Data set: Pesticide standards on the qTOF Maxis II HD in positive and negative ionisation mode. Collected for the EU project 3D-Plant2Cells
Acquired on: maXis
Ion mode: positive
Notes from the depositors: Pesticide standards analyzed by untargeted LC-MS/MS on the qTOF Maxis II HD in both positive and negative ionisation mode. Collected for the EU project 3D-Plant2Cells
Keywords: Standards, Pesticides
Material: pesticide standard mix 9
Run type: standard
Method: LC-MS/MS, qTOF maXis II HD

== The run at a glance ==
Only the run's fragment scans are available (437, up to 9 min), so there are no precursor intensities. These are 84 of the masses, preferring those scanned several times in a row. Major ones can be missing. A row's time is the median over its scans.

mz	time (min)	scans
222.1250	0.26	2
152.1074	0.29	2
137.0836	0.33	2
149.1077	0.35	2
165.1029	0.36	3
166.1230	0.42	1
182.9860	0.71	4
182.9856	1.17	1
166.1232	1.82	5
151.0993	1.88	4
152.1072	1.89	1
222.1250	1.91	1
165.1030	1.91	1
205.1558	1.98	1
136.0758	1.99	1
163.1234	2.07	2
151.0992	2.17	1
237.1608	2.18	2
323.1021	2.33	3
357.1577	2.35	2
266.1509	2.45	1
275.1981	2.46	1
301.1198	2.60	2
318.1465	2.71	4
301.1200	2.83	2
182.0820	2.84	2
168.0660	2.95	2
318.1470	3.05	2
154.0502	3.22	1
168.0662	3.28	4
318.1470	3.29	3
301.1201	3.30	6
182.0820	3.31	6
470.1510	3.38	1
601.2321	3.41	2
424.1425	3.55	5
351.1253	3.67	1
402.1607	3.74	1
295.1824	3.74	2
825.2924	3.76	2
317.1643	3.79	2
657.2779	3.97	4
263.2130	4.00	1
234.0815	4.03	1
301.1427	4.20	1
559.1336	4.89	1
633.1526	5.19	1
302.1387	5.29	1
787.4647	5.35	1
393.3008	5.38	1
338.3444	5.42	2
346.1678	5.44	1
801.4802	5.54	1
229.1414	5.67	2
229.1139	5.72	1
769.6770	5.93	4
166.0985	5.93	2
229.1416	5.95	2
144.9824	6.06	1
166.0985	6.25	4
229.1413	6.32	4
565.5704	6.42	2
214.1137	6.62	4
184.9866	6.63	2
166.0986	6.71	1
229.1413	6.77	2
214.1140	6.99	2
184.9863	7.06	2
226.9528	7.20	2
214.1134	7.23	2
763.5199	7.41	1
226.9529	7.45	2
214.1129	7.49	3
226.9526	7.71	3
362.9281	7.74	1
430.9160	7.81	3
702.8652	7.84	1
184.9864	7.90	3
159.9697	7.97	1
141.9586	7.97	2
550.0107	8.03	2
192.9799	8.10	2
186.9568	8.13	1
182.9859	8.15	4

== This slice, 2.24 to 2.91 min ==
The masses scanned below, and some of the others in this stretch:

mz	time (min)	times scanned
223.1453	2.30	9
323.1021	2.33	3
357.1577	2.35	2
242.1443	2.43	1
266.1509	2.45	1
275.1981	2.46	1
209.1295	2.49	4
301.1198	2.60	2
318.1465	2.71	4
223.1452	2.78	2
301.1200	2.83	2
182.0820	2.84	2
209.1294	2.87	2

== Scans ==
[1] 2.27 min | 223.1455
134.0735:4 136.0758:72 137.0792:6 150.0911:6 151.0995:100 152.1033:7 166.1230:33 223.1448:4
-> Mexacarbate, C12H18N2O2, [M+H]+, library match (level 2). SMILES c1(C)cc(OC(=O)NC)cc(C)c1N(C)C.
Fragment ions:
m/z 136.0758 C8H10NO+ loss of C4H9NO
m/z 150.0911 C9H12NO+ loss of C3H7NO
m/z 151.0995 C9H13NO+•
m/z 166.1230 C10H16NO+ from *Oc1cc(C)c(N(C)C)c(C)c1
m/z 223.1448 C12H19N2O2+ precursor

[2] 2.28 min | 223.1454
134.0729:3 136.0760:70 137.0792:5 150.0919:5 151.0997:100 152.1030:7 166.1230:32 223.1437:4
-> [M+H]+, C12H18N2O2, CNC(=O)Oc1cc(C)c(N(C)C)c(C)c1, Mexacarbate [level 2]. Belongs to Benzene and substituted derivatives.
Fragment ions:
m/z 136.0760 C8H10NO+ loss of C4H9NO
m/z 150.0919 C9H12NO+ loss of C3H7NO
m/z 151.0997 C9H13NO+•
m/z 166.1230 C10H16NO+ from *Oc1cc(C)c(N(C)C)c(C)c1
m/z 223.1437 C12H19N2O2+ precursor

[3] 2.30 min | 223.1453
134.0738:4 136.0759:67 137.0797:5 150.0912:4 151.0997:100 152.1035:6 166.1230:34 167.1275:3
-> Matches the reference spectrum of Mexacarbate. Formula C12H18N2O2, ion [M+H]+, structure CNC(=O)Oc1cc(C)c(N(C)C)c(C)c1.
Fragment ions:
m/z 136.0759 C8H10NO+ loss of C4H9NO
m/z 150.0912 C9H12NO+ loss of C3H7NO
m/z 151.0997 C9H13NO+•
m/z 166.1230 C10H16NO+ from *Oc1cc(C)c(N(C)C)c(C)c1

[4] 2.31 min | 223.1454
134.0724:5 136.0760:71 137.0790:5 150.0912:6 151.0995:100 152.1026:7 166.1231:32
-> Mexacarbate, C12H18N2O2, [M+H]+, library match (level 2). SMILES CNC(=O)Oc1cc(C)c(N(C)C)c(C)c1.
Fragment ions:
m/z 136.0760 C8H10NO+ loss of C4H9NO
m/z 150.0912 C9H12NO+ loss of C3H7NO
m/z 151.0995 C9H13NO+•
m/z 166.1231 C10H16NO+ from *Oc1cc(C)c(N(C)C)c(C)c1

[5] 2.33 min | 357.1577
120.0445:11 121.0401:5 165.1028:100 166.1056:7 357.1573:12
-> Ion formula probably C18H21N4O4+.
Fragment ions:
m/z 120.0445 C7H6NO+
m/z 121.0401 C6H5N2O+
m/z 165.1028 C9H13N2O+
m/z 357.1573 C18H21N4O4+ precursor

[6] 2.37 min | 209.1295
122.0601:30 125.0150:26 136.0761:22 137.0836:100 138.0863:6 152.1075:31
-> Putatively Aminocarb (C11H16N2O2, [M+H]+): CNC(=O)Oc1ccc(N(C)C)c(C)c1. Class: Benzenoids > Benzene and substituted derivatives.
Fragment ions:
m/z 122.0601 C7H8NO+ loss of C4H9NO
m/z 136.0761 C8H10NO+ loss of C3H7NO
m/z 137.0836 C8H11NO+•
m/z 152.1075 C9H14NO+ from *Oc1ccc(N(C)C)c(C)c1

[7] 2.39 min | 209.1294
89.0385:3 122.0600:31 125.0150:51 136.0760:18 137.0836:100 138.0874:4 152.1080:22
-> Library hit: Aminocarb; C11H16N2O2; [M+H]+; CNC(=O)Oc1ccc(N(C)C)c(C)c1.
Fragment ions:
m/z 122.0600 C7H8NO+ loss of C4H9NO
m/z 136.0760 C8H10NO+ loss of C3H7NO
m/z 137.0836 C8H11NO+•
m/z 152.1080 C9H14NO+ from *Oc1ccc(N(C)C)c(C)c1

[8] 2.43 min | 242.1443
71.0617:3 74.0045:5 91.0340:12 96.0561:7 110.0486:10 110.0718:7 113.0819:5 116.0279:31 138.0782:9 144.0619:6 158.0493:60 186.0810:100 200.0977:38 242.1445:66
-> Tentatively Terbutryn, CCNc1nc(NC(C)(C)C)nc(SC)n1 (C10H19N5S, [M+H]+). Likely class: Triazines.
Ranked candidates for C10H19N5S [M+H]+:
Terbutryn, CCNc1nc(NC(C)(C)C)nc(SC)n1 0.68
Prometryn, CSc1nc(NC(C)C)nc(NC(C)C)n1 0.19
none of these 0.13
Fragment ions:
m/z 96.0561 C4H6N3+
m/z 110.0718 C5H8N3+
m/z 113.0819 C4H9N4+
m/z 116.0279 C3H6N3S+
m/z 138.0782 C5H8N5+
m/z 186.0810 C6H12N5S+ loss of C4H8
m/z 200.0977 C7H14N5S+ loss of C3H6
m/z 242.1445 C10H20N5S+ precursor

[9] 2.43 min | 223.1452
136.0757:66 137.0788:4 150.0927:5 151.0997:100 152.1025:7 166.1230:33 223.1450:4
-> Mexacarbate, C12H18N2O2, [M+H]+, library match (level 2). SMILES CNC(=O)Oc1cc(C)c(N(C)C)c(C)c1.
Fragment ions:
m/z 136.0757 C8H10NO+ loss of C4H9NO
m/z 150.0927 C9H12NO+ loss of C3H7NO
m/z 151.0997 C9H13NO+•
m/z 166.1230 C10H16NO+ from *Oc1cc(C)c(N(C)C)c(C)c1
m/z 223.1450 C12H19N2O2+ precursor

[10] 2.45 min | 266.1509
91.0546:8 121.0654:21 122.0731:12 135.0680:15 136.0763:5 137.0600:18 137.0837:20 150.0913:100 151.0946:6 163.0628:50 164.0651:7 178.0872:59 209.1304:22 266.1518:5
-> Low-mass fragments fit 121.0654 C8H9O+, 91.0546 C7H7+. Formula candidates: C13H20N3O3+ 0.48.

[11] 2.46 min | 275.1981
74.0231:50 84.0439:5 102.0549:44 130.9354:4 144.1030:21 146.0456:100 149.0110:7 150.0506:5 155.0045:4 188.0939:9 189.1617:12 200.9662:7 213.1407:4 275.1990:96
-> Ion C13H27N2O4+, likely [M+H]+ of C13H26N2O4; structure open. Likely class: Carboxylic acids and derivatives.
Fragment ions:
m/z 74.0231 C2H4NO2+
m/z 84.0439 C4H6NO+
m/z 102.0549 C4H8NO2+
m/z 144.1030 C7H14NO2+
m/z 146.0456 C5H8NO4+
m/z 275.1990 C13H27N2O4+ precursor

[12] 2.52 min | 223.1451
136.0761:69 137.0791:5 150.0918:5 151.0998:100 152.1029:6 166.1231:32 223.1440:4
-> Level 2: Mexacarbate | C12H18N2O2 | [M+H]+ | CNC(=O)Oc1cc(C)c(N(C)C)c(C)c1.
Fragment ions:
m/z 136.0761 C8H10NO+ loss of C4H9NO
m/z 150.0918 C9H12NO+ loss of C3H7NO
m/z 151.0998 C9H13NO+•
m/z 166.1231 C10H16NO+ from *Oc1cc(C)c(N(C)C)c(C)c1
m/z 223.1440 C12H19N2O2+ precursor

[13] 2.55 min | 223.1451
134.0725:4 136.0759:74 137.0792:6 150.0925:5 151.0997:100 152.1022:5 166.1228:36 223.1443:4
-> [M+H]+, C12H18N2O2, CNC(=O)Oc1cc(C)c(N(C)C)c(C)c1, Mexacarbate [level 2]. Belongs to Benzene and substituted derivatives.
Fragment ions:
m/z 136.0759 C8H10NO+ loss of C4H9NO
m/z 150.0925 C9H12NO+ loss of C3H7NO
m/z 151.0997 C9H13NO+•
m/z 166.1228 C10H16NO+ from *Oc1cc(C)c(N(C)C)c(C)c1
m/z 223.1443 C12H19N2O2+ precursor

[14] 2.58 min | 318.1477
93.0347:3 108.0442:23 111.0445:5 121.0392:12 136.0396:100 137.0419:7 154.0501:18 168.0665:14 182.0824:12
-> [M+NH4]+, C16H16N2O4, c1ccccc1NC(=O)Oc1cccc(NC(=O)OCC)c1, Desmedipham [level 2].
Fragment ions:
m/z 108.0442 C6H6NO+
m/z 111.0445 C6H7O2+
m/z 121.0392 C6H5N2O+
m/z 136.0396 C7H6NO2+ from *OC(=O)Nc1ccccc1
m/z 154.0501 C7H8NO3+
m/z 168.0665 C8H10NO3+
m/z 182.0824 C9H12NO3+ from *Oc1cccc(NC(=O)OCC)c1

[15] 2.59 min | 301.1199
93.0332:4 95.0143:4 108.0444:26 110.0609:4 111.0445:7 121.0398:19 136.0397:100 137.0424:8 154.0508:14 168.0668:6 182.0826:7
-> [M+H]+, C16H16N2O4, c1ccc(OC(=O)Nc2ccccc2)cc1NC(=O)OCC, Desmedipham [level 2]. Class: Benzenoids > Benzene and substituted derivatives.
Fragment ions:
m/z 93.0332 C6H5O+
m/z 108.0444 C6H6NO+
m/z 110.0609 C6H8NO+
m/z 111.0445 C6H7O2+
m/z 121.0398 C6H5N2O+
m/z 136.0397 C7H6NO2+ from *OC(=O)Nc1ccccc1
m/z 154.0508 C7H8NO3+
m/z 168.0668 C8H10NO3+
m/z 182.0826 C9H12NO3+ from *Oc1cccc(NC(=O)OCC)c1

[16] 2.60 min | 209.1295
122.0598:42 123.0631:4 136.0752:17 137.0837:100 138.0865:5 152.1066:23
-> Aminocarb, C11H16N2O2, [M+H]+, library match (level 2). SMILES CNC(=O)Oc1ccc(N(C)C)c(C)c1. Compound class: Benzenoids > Benzene and substituted derivatives.
Fragment ions:
m/z 122.0598 C7H8NO+ loss of C4H9NO
m/z 136.0752 C8H10NO+ loss of C3H7NO
m/z 137.0837 C8H11NO+•
m/z 152.1066 C9H14NO+ from *Oc1ccc(N(C)C)c(C)c1

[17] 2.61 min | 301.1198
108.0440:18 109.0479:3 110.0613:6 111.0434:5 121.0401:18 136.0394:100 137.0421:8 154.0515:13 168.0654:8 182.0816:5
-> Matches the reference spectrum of Desmedipham. Formula C16H16N2O4, ion [M+H]+, structure CCOC(=O)Nc1cccc(OC(=O)Nc2ccccc2)c1.
Fragment ions:
m/z 108.0440 C6H6NO+
m/z 111.0434 C6H7O2+
m/z 121.0401 C6H5N2O+
m/z 136.0394 C7H6NO2+ from *OC(=O)Nc1ccccc1
m/z 168.0654 C8H10NO3+
m/z 182.0816 C9H12NO3+ from *Oc1cccc(NC(=O)OCC)c1

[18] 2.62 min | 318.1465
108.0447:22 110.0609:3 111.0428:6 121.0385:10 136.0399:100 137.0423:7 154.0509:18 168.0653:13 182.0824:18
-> Desmedipham, C16H16N2O4, [M+NH4]+, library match (level 2). SMILES CCOC(=O)Nc1cccc(OC(=O)Nc2ccccc2)c1. Class: Benzenoids / Benzene and substituted derivatives.
Fragment ions:
m/z 108.0447 C6H6NO+
m/z 110.0609 C6H8NO+
m/z 136.0399 C7H6NO2+ from *OC(=O)Nc1ccccc1
m/z 154.0509 C7H8NO3+
m/z 168.0653 C8H10NO3+
m/z 182.0824 C9H12NO3+ from *Oc1cccc(NC(=O)OCC)c1

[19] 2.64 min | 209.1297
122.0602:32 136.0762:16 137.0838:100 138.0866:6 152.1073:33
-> Putatively Aminocarb (C11H16N2O2, [M+H]+): CNC(=O)Oc1ccc(N(C)C)c(C)c1. Belongs to Benzenoids > Benzene and substituted derivatives.
Fragment ions:
m/z 122.0602 C7H8NO+ loss of C4H9NO
m/z 136.0762 C8H10NO+ loss of C3H7NO
m/z 137.0838 C8H11NO+•
m/z 152.1073 C9H14NO+ from *Oc1ccc(N(C)C)c(C)c1

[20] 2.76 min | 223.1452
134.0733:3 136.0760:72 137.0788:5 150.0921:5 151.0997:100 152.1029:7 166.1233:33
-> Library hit: Mexacarbate; C12H18N2O2; [M+H]+; CNC(=O)Oc1cc(C)c(N(C)C)c(C)c1. (Benzenoids > Benzene and substituted derivatives).
Fragment ions:
m/z 136.0760 C8H10NO+ loss of C4H9NO
m/z 150.0921 C9H12NO+ loss of C3H7NO
m/z 151.0997 C9H13NO+•
m/z 166.1233 C10H16NO+ from *Oc1cc(C)c(N(C)C)c(C)c1

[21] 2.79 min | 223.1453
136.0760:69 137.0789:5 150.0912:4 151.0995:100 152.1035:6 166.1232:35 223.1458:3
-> Mexacarbate, C12H18N2O2, [M+H]+, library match (level 2). SMILES CNC(=O)Oc1cc(C)c(N(C)C)c(C)c1. (Benzene and substituted derivatives).
Fragment ions:
m/z 136.0760 C8H10NO+ loss of C4H9NO
m/z 150.0912 C9H12NO+ loss of C3H7NO
m/z 151.0995 C9H13NO+•
m/z 166.1232 C10H16NO+ from *Oc1cc(C)c(N(C)C)c(C)c1
m/z 223.1458 C12H19N2O2+ precursor

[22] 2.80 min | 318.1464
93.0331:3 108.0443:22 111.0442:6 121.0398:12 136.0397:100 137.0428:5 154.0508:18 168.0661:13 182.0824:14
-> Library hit: Desmedipham; C16H16N2O4; [M+NH4]+; CCOC(=O)Nc1cccc(OC(=O)Nc2ccccc2)c1. Compound class: Benzene and substituted derivatives.
Fragment ions:
m/z 93.0331 C6H5O+
m/z 108.0443 C6H6NO+
m/z 111.0442 C6H7O2+
m/z 121.0398 C6H5N2O+
m/z 136.0397 C7H6NO2+ from *OC(=O)Nc1ccccc1
m/z 154.0508 C7H8NO3+
m/z 168.0661 C8H10NO3+
m/z 182.0824 C9H12NO3+ from *Oc1cccc(NC(=O)OCC)c1

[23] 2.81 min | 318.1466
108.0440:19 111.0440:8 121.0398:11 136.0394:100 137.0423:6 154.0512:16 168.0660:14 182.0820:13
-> Desmedipham, C16H16N2O4, [M+NH4]+, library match (level 2). SMILES CCOC(=O)Nc1cccc(OC(=O)Nc2ccccc2)c1.
Fragment ions:
m/z 108.0440 C6H6NO+
m/z 111.0440 C6H7O2+
m/z 121.0398 C6H5N2O+
m/z 136.0394 C7H6NO2+ from *OC(=O)Nc1ccccc1
m/z 154.0512 C7H8NO3+
m/z 168.0660 C8H10NO3+
m/z 182.0820 C9H12NO3+ from *Oc1cccc(NC(=O)OCC)c1

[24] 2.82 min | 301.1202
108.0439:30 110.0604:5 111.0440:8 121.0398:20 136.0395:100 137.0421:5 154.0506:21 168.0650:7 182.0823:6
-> C16H16N2O4, seen as [M+H]+. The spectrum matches Desmedipham, CCOC(=O)Nc1cccc(OC(=O)Nc2ccccc2)c1 (MSI level 2).
Fragment ions:
m/z 108.0439 C6H6NO+
m/z 110.0604 C6H8NO+
m/z 111.0440 C6H7O2+
m/z 121.0398 C6H5N2O+
m/z 136.0395 C7H6NO2+ from *OC(=O)Nc1ccccc1
m/z 154.0506 C7H8NO3+
m/z 168.0650 C8H10NO3+
m/z 182.0823 C9H12NO3+ from *Oc1cccc(NC(=O)OCC)c1

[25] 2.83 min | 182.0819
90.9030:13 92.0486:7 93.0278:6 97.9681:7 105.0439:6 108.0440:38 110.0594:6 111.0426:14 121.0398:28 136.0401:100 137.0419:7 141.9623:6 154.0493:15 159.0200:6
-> Ion formula probably C9H12NO3+. The call may need more than this one scan.
Fragment ions:
m/z 108.0440 C6H6NO+ loss of C3H6O2
m/z 110.0594 C6H8NO+ loss of C3H4O2
m/z 136.0401 C7H6NO2+ loss of C2H6O
m/z 154.0493 C7H8NO3+ loss of C2H4

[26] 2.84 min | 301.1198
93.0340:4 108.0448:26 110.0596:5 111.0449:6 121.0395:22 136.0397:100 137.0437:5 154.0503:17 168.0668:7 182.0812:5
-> [M+H]+, C16H16N2O4, CCOC(=O)Nc1cccc(OC(=O)Nc2ccccc2)c1, Desmedipham [level 2].
Fragment ions:
m/z 93.0340 C6H5O+
m/z 108.0448 C6H6NO+
m/z 110.0596 C6H8NO+
m/z 111.0449 C6H7O2+
m/z 121.0395 C6H5N2O+
m/z 136.0397 C7H6NO2+ from *OC(=O)Nc1ccccc1
m/z 154.0503 C7H8NO3+
m/z 168.0668 C8H10NO3+
m/z 182.0812 C9H12NO3+ from *Oc1cccc(NC(=O)OCC)c1

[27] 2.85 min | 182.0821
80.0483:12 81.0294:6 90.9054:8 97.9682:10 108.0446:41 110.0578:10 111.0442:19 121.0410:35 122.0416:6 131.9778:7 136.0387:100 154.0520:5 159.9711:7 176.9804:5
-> Ion formula probably C9H12NO3+. The call may need more than this one scan.
Fragment ions:
m/z 108.0446 C6H6NO+ loss of C3H6O2
m/z 111.0442 C6H7O2+ loss of C3H5NO
m/z 136.0387 C7H6NO2+ loss of C2H6O

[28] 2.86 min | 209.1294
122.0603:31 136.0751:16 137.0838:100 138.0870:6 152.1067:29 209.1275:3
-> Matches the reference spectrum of Aminocarb. Formula C11H16N2O2, ion [M+H]+, structure CNC(=O)Oc1ccc(N(C)C)c(C)c1.
Fragment ions:
m/z 122.0603 C7H8NO+ loss of C4H9NO
m/z 136.0751 C8H10NO+ loss of C3H7NO
m/z 137.0838 C8H11NO+•
m/z 152.1067 C9H14NO+ from *Oc1ccc(N(C)C)c(C)c1
m/z 209.1275 C11H17N2O2+ precursor

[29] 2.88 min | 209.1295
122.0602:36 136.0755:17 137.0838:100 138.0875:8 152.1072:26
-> Aminocarb, C11H16N2O2, [M+H]+, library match (level 2). SMILES C(=O)(NC)Oc1ccc(N(C)C)c(C)c1. Belongs to Benzenoids > Benzene and substituted derivatives.
Fragment ions:
m/z 122.0602 C7H8NO+ loss of C4H9NO
m/z 136.0755 C8H10NO+ loss of C3H7NO
m/z 137.0838 C8H11NO+•
m/z 152.1072 C9H14NO+ from *Oc1ccc(N(C)C)c(C)c1

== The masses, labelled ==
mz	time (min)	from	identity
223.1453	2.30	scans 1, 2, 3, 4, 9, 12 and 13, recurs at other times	putatively Mexacarbate, C12H18N2O2 [M+H]+ (perhaps background, or a peak's tail)
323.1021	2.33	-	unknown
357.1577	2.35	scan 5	tentatively C18H21N4O4+
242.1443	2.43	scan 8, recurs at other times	tentatively Terbutryn, C10H19N5S [M+H]+ (perhaps background, or a peak's tail)
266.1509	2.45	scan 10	unknown
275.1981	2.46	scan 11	probably C13H26N2O4 [M+H]+
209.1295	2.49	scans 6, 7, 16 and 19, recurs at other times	putatively Aminocarb, C11H16N2O2 [M+H]+ (perhaps background, or a peak's tail)
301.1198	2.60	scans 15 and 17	putatively Desmedipham, C16H16N2O4 [M+H]+
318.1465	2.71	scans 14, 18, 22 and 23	putatively Desmedipham, C16H16N2O4 [M+NH4]+
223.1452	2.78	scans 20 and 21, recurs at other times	putatively Mexacarbate, C12H18N2O2 [M+H]+ (perhaps background, or a peak's tail)
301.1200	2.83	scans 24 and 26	putatively Desmedipham, C16H16N2O4 [M+H]+
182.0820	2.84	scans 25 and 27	tentatively C9H12NO3+
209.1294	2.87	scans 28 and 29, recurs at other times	putatively Aminocarb, C11H16N2O2 [M+H]+ (perhaps background, or a peak's tail)